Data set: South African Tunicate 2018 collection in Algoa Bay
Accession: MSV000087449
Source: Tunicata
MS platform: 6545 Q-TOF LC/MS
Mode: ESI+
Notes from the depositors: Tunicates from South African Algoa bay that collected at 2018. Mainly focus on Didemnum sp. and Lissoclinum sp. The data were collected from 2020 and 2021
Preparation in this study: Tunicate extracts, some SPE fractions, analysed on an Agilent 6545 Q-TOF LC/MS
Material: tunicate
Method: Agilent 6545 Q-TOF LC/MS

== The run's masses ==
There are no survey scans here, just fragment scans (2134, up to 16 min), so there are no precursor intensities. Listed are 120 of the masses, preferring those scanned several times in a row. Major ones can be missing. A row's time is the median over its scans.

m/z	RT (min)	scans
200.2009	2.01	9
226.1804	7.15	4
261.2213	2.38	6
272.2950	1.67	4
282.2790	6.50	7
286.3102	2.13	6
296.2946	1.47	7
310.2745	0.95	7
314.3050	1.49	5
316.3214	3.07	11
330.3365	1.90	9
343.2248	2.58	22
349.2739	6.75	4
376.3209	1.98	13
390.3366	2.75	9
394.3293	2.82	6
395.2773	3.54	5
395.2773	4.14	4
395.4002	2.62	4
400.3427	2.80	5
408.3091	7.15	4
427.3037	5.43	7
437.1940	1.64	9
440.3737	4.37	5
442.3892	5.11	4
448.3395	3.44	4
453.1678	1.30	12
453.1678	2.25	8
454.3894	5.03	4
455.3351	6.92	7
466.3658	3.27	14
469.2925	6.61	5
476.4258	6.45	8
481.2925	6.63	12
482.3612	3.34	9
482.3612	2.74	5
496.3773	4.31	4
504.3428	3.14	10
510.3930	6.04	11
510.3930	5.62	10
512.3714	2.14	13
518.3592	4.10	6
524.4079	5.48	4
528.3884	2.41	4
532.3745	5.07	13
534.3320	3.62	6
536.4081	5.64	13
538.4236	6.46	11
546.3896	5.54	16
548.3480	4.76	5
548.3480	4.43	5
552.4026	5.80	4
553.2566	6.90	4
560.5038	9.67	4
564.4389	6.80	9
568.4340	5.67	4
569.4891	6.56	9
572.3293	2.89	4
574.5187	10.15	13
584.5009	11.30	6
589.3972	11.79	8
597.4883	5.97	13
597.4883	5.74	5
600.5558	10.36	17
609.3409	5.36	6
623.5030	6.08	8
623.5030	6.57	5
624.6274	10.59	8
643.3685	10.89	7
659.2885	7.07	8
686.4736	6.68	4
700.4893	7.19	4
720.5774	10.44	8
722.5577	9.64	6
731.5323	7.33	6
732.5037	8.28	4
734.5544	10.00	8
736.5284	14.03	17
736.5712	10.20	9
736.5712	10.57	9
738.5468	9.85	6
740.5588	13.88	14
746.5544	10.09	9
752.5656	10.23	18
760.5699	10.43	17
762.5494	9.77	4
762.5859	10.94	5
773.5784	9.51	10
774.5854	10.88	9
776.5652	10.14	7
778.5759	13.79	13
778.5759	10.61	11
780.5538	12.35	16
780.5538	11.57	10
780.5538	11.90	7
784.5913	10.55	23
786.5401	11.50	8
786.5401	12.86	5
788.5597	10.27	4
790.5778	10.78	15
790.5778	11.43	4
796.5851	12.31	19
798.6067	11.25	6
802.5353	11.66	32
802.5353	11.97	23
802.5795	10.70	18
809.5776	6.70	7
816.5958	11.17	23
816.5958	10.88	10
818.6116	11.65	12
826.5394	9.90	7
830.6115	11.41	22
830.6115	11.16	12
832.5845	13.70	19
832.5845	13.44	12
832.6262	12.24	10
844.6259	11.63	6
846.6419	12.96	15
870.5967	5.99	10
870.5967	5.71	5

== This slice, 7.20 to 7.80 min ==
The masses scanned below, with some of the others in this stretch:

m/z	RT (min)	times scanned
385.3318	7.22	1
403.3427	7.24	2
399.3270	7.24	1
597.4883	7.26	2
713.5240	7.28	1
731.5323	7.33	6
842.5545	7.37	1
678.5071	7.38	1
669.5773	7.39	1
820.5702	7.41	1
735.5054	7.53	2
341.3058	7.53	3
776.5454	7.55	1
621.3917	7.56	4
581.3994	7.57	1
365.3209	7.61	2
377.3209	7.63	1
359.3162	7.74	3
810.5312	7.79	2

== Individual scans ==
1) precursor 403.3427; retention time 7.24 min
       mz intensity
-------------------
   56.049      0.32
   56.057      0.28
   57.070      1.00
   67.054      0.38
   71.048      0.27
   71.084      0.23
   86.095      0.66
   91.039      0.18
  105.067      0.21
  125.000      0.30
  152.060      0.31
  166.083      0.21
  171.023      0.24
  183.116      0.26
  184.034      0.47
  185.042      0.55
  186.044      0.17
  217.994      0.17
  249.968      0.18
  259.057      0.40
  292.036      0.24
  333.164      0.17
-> By mass alone: 91.039 C3H7O3+, 67.054 C5H7+, 57.070 C4H9+, 56.049 C3H6N+.

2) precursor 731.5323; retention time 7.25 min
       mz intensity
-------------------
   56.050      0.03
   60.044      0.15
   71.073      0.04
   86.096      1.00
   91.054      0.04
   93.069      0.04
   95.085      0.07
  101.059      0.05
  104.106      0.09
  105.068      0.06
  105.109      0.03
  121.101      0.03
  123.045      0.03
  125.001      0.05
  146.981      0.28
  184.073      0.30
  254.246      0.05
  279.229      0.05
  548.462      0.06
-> Best ion formula, uncertain: C39H76N2O8P+. This scan alone may not settle the call. Confidence 0.71.
Fragment ions: 60.044 C2H6NO+; 86.096 C5H12N+; 95.085 C7H11+; 101.059 C5H9O2+; 104.106 C5H14NO+; 279.229 C13H31N2O4+

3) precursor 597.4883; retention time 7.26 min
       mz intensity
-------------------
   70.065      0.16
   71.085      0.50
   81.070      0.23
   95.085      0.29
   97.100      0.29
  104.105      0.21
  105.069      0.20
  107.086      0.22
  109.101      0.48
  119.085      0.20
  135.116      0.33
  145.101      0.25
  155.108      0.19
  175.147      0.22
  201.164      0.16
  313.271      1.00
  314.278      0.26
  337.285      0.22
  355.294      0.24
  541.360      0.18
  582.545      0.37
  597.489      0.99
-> By mass alone: 145.101 C11H13+, 119.085 C9H11+, 109.101 C8H13+, 107.086 C8H11+, 95.085 C7H11+, 81.070 C6H9+, 71.085 C5H11+, 70.065 C4H8N+.

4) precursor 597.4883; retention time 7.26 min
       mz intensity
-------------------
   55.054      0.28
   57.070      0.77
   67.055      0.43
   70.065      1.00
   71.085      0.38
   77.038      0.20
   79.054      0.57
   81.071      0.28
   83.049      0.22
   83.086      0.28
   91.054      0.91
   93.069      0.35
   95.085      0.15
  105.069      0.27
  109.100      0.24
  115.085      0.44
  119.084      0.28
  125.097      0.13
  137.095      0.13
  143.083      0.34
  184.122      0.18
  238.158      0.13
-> By mass alone: 109.100 C8H13+, 105.069 C8H9+, 95.085 C7H11+, 93.069 C7H9+, 91.054 C7H7+, 83.086 C6H11+, 81.071 C6H9+, 79.054 C6H7+, 77.038 C6H5+, 71.085 C5H11+, 70.065 C4H8N+, 67.055 C5H7+, 57.070 C4H9+, 55.054 C4H7+.

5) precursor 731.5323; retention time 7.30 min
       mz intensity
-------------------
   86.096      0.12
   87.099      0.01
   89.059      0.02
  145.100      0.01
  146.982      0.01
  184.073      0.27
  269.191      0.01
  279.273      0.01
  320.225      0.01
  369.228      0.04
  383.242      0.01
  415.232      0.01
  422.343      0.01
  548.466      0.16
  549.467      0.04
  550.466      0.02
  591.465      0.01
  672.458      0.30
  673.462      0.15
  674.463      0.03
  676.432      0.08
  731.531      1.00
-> Best ion formula, uncertain: C39H76N2O8P+. Confidence 0.72.
Fragment ions: 86.096 C5H12N+; 269.191 C19H25O+; 548.466 C34H62NO4+; 672.458 C36H67NO8P+ (loss of C3H9N); 731.531 C39H76N2O8P+ (precursor)

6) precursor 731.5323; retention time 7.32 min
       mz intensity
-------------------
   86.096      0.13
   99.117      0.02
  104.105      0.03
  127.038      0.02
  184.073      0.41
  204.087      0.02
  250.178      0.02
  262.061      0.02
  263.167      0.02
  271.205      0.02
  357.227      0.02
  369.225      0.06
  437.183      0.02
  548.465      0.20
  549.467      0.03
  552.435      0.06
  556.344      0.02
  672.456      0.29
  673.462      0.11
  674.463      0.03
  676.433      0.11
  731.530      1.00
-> Likely formula C39H72NO8P ([M+NH4]+, ion C39H76N2O8P+). This scan alone may not settle the call. Confidence 0.70.
Fragment ions: 86.096 C5H12N+; 99.117 C7H15+; 204.087 C8H14NO5+; 271.205 C19H27O+; 548.465 C34H62NO4+; 672.456 C36H67NO8P+ (loss of C3H9N); 731.530 C39H76N2O8P+ (precursor)

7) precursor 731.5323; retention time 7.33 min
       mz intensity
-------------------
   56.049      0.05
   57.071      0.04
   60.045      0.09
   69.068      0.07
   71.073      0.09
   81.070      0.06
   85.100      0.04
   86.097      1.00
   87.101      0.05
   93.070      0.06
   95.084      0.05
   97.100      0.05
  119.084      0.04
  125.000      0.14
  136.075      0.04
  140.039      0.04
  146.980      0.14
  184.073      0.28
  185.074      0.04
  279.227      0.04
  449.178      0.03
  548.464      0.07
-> Likely formula C39H72NO8P ([M+NH4]+, ion C39H76N2O8P+). This scan alone may not settle the call. Confidence 0.70.
Fragment ions: 56.049 C3H6N+; 60.045 C2H6NO+; 81.070 C6H9+; 86.097 C5H12N+; 93.070 C7H9+; 97.100 C7H13+; 125.000 C2H6O4P+; 279.227 C13H31N2O4+

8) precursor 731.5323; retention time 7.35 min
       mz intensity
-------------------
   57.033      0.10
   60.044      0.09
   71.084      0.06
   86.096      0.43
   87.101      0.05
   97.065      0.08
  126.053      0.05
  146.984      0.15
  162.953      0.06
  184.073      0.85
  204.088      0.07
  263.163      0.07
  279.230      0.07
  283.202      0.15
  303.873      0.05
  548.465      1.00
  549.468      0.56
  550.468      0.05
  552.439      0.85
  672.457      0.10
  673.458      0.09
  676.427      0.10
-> Likely formula C39H72NO8P ([M+NH4]+, ion C39H76N2O8P+). Confidence 0.75.
Fragment ions: 57.033 C3H5O+; 60.044 C2H6NO+; 86.096 C5H12N+; 97.065 C6H9O+; 146.984 C4H4O4P+; 263.163 C16H23O3+; 279.230 C18H31O2+; 548.465 C34H62NO4+; 549.468 C38H61O2+; 672.457 C36H67NO8P+ (loss of C3H9N); 673.458 C35H66N2O8P+ (loss of C4H10)

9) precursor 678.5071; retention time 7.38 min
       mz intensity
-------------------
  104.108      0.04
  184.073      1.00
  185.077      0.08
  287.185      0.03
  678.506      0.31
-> PC 28:0, C36H72NO8P, [M+H]+; phosphatidylcholine by its class-specific fragments. Only the total of carbons and double bonds is known.

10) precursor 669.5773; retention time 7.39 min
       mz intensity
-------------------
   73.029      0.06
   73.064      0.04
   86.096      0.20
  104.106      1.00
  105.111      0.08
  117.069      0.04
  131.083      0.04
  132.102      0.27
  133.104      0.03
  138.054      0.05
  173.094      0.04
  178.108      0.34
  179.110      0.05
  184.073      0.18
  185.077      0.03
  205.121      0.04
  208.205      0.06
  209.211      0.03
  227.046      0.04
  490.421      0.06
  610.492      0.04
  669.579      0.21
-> By mass alone: 104.106 C5H14NO+, 86.096 C5H12N+, 73.029 C3H5O2+.

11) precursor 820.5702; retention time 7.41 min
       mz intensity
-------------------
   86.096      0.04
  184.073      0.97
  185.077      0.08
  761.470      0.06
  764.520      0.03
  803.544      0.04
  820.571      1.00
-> Best ion formula, uncertain: C43H83NO11P+. Confidence 0.58.
Fragment ions: 803.544 C43H80O11P+ (loss of NH3); 820.571 C43H83NO11P+ (precursor)

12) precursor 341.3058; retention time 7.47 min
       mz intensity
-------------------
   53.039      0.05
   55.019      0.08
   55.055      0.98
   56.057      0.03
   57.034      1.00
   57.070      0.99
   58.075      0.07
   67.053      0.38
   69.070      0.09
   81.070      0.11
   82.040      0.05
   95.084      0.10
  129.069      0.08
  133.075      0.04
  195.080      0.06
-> Tentatively the lipid MG 18:0 (C21H42O4, [M+H-H2O]+). Confidence 0.56.
Fragment ions: 53.039 C4H5+; 55.019 C3H3O+; 55.055 C4H7+; 57.034 C3H5O+; 57.070 C4H9+; 69.070 C5H9+; 81.070 C6H9+

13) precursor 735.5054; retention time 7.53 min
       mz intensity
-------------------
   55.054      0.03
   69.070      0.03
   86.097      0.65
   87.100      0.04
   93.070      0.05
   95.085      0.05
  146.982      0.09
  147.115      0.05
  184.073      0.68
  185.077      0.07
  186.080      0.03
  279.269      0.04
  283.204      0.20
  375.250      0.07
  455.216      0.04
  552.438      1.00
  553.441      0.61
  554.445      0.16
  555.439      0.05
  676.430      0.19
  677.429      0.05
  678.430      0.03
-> Tentatively the lipid SM 34:4;O3 (C39H73N2O7P, [M+Na]+). Confidence 0.71.
Fragment ions: 86.097 C5H12N+; 93.070 C7H9+; 95.085 C7H11+; 146.982 C2H5NaO4P+; 279.269 C19H35O+; 676.430 C36H64NNaO7P+ (loss of C3H9N); 677.429 C35H63N2NaO7P+ (loss of C4H10)

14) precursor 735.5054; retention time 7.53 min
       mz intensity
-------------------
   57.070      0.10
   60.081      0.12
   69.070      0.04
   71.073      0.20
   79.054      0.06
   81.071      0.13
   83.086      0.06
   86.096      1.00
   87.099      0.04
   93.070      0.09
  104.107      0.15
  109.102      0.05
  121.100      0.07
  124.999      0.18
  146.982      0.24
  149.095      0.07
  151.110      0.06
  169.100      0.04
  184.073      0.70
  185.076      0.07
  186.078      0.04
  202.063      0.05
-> Tentatively the lipid SM 34:4;O3 (C39H73N2O7P, [M+Na]+). Confidence 0.68.
Fragment ions: 57.070 C4H9+; 60.081 C3H10N+; 79.054 C6H7+; 81.071 C6H9+; 83.086 C6H11+; 86.096 C5H12N+; 93.070 C7H9+; 104.107 C5H14NO+; 146.982 C2H5NaO4P+; 149.095 C10H13O+; 151.110 C8H16NaO+

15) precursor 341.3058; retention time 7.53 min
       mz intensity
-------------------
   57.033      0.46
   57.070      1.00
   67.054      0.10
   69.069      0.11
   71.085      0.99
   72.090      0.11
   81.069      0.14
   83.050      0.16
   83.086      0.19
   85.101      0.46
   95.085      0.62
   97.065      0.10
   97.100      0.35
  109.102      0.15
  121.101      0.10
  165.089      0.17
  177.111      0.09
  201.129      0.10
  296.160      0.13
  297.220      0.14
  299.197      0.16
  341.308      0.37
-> Probably MG 18:0, C21H42O4, as [M+H-H2O]+. Confidence 0.78.
Fragment ions: 57.033 C3H5O+; 57.070 C4H9+; 67.054 C5H7+; 69.069 C5H9+; 71.085 C5H11+; 81.069 C6H9+; 83.050 C5H7O+; 83.086 C6H11+; 85.101 C6H13+; 95.085 C7H11+; 97.065 C6H9O+; 109.102 C8H13+; 121.101 C9H13+; 341.308 C21H41O3+ (precursor)

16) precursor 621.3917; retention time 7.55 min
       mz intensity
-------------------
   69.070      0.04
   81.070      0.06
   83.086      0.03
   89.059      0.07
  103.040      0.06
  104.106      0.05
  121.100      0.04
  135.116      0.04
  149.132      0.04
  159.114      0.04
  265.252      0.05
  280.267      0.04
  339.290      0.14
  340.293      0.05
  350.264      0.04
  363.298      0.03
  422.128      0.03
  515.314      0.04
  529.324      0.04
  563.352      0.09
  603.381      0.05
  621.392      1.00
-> Mass differences fit H2O to 603.381. By mass alone: 149.132 C11H17+, 104.106 C5H14NO+, 103.040 C4H7O3+, 89.059 C4H9O2+, 83.086 C6H11+, 81.070 C6H9+, 69.070 C5H9+.

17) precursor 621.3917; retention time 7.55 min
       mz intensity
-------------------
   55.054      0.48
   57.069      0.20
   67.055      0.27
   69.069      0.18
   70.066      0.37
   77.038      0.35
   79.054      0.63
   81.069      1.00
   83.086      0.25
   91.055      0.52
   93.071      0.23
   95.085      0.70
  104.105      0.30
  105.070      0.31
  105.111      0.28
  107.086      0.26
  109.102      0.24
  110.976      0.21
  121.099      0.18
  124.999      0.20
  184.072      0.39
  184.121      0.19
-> By mass alone: 107.086 C8H11+, 105.070 C8H9+, 95.085 C7H11+, 93.071 C7H9+, 83.086 C6H11+, 81.069 C6H9+, 79.054 C6H7+, 77.038 C6H5+, 69.069 C5H9+, 67.055 C5H7+, 55.054 C4H7+.

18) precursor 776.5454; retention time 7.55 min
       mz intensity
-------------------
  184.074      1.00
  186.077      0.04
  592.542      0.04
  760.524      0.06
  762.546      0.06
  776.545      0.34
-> Best ion formula, uncertain: C41H79NO10P+. Confidence 0.80.

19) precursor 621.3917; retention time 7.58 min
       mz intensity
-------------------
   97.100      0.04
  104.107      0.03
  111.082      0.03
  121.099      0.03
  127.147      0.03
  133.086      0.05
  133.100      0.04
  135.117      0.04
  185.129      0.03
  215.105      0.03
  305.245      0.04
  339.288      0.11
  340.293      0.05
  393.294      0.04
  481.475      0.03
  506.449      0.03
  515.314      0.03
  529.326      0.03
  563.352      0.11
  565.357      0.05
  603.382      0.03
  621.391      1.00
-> Mass differences fit H2O to 603.382. By mass alone: 135.117 C10H15+, 104.107 C5H14NO+.

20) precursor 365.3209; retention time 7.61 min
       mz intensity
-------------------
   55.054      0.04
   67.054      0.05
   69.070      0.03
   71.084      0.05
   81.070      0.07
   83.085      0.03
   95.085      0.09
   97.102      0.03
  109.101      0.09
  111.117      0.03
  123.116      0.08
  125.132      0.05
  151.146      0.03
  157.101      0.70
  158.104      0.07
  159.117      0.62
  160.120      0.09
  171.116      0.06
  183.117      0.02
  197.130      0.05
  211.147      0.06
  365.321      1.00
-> Best ion formula, uncertain: C27H41+. Confidence 0.78.
Fragment ions: 55.054 C4H7+; 67.054 C5H7+; 69.070 C5H9+; 81.070 C6H9+; 83.085 C6H11+; 95.085 C7H11+; 109.101 C8H13+; 111.117 C8H15+; 123.116 C9H15+; 125.132 C9H17+; 157.101 C12H13+; 159.117 C12H15+; 171.116 C13H15+; 365.321 C27H41+ (precursor)

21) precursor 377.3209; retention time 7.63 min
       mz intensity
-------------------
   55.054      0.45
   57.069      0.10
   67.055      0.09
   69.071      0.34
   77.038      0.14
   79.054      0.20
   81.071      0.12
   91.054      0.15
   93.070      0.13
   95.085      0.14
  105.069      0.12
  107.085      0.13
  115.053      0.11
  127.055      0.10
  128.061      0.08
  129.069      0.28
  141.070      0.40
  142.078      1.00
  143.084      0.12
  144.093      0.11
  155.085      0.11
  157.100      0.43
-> Best ion formula, uncertain: C28H41+. Confidence 0.75.
Fragment ions: 55.054 C4H7+; 57.069 C4H9+; 67.055 C5H7+; 69.071 C5H9+; 79.054 C6H7+; 81.071 C6H9+; 91.054 C7H7+; 93.070 C7H9+; 95.085 C7H11+; 105.069 C8H9+; 107.085 C8H11+; 127.055 C10H7+; 129.069 C10H9+; 141.070 C11H9+; 142.078 C11H10+•; 144.093 C11H12+•; 155.085 C12H11+; 157.100 C12H13+

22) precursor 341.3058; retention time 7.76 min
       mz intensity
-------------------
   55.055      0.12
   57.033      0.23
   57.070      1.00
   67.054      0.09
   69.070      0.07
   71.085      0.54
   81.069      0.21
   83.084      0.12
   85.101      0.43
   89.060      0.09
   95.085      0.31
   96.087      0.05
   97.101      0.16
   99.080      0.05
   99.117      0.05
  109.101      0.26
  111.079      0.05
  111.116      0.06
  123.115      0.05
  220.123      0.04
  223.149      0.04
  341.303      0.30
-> Ion formula C21H41O3+; adduct and structure open. Confidence 1.00. Likely class: Glycerolipids.
Fragment ions: 55.055 C4H7+; 57.033 C3H5O+; 57.070 C4H9+; 67.054 C5H7+; 69.070 C5H9+; 71.085 C5H11+; 81.069 C6H9+; 85.101 C6H13+; 95.085 C7H11+; 97.101 C7H13+; 99.080 C6H11O+; 99.117 C7H15+; 109.101 C8H13+; 111.116 C8H15+; 341.303 C21H41O3+ (precursor)

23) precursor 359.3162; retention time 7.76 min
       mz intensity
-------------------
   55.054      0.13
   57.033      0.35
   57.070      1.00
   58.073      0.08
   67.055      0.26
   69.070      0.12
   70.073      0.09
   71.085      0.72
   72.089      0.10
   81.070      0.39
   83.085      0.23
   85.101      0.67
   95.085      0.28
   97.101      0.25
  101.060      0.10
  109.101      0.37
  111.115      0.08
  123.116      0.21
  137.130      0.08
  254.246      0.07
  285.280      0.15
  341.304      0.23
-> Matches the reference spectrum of MG 18:0: C21H42O4, ion [M+H]+.
Fragment ions: 55.054 C4H7+; 57.033 C3H5O+; 57.070 C4H9+; 67.055 C5H7+; 69.070 C5H9+; 71.085 C5H11+; 81.070 C6H9+; 83.085 C6H11+; 85.101 C6H13+; 95.085 C7H11+; 97.101 C7H13+; 109.101 C8H13+; 285.280 C18H37O2+ (loss of C3H6O2); 341.304 C21H41O3+ (loss of H2O)

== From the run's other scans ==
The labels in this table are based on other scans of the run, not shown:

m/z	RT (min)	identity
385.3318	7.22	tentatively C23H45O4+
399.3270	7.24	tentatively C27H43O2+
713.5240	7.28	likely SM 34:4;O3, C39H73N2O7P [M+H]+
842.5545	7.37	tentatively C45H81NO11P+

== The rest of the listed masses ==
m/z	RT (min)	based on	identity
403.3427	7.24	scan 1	unknown
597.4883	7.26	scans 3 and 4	unknown
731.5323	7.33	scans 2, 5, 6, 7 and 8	probably C39H72NO8P [M+NH4]+
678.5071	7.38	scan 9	PC 28:0, C36H72NO8P [M+H]+
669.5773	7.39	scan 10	unknown
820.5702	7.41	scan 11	tentatively C43H83NO11P+
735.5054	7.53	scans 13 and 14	tentatively SM 34:4;O3, C39H73N2O7P [M+Na]+
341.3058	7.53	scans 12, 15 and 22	likely MG 18:0, C21H42O4 [M+H-H2O]+
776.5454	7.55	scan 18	tentatively C41H79NO10P+
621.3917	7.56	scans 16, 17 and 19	unknown
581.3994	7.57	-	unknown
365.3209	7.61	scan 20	tentatively C27H41+
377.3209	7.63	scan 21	tentatively C28H41+
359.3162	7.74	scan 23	putatively MG 18:0, C21H42O4 [M+H]+
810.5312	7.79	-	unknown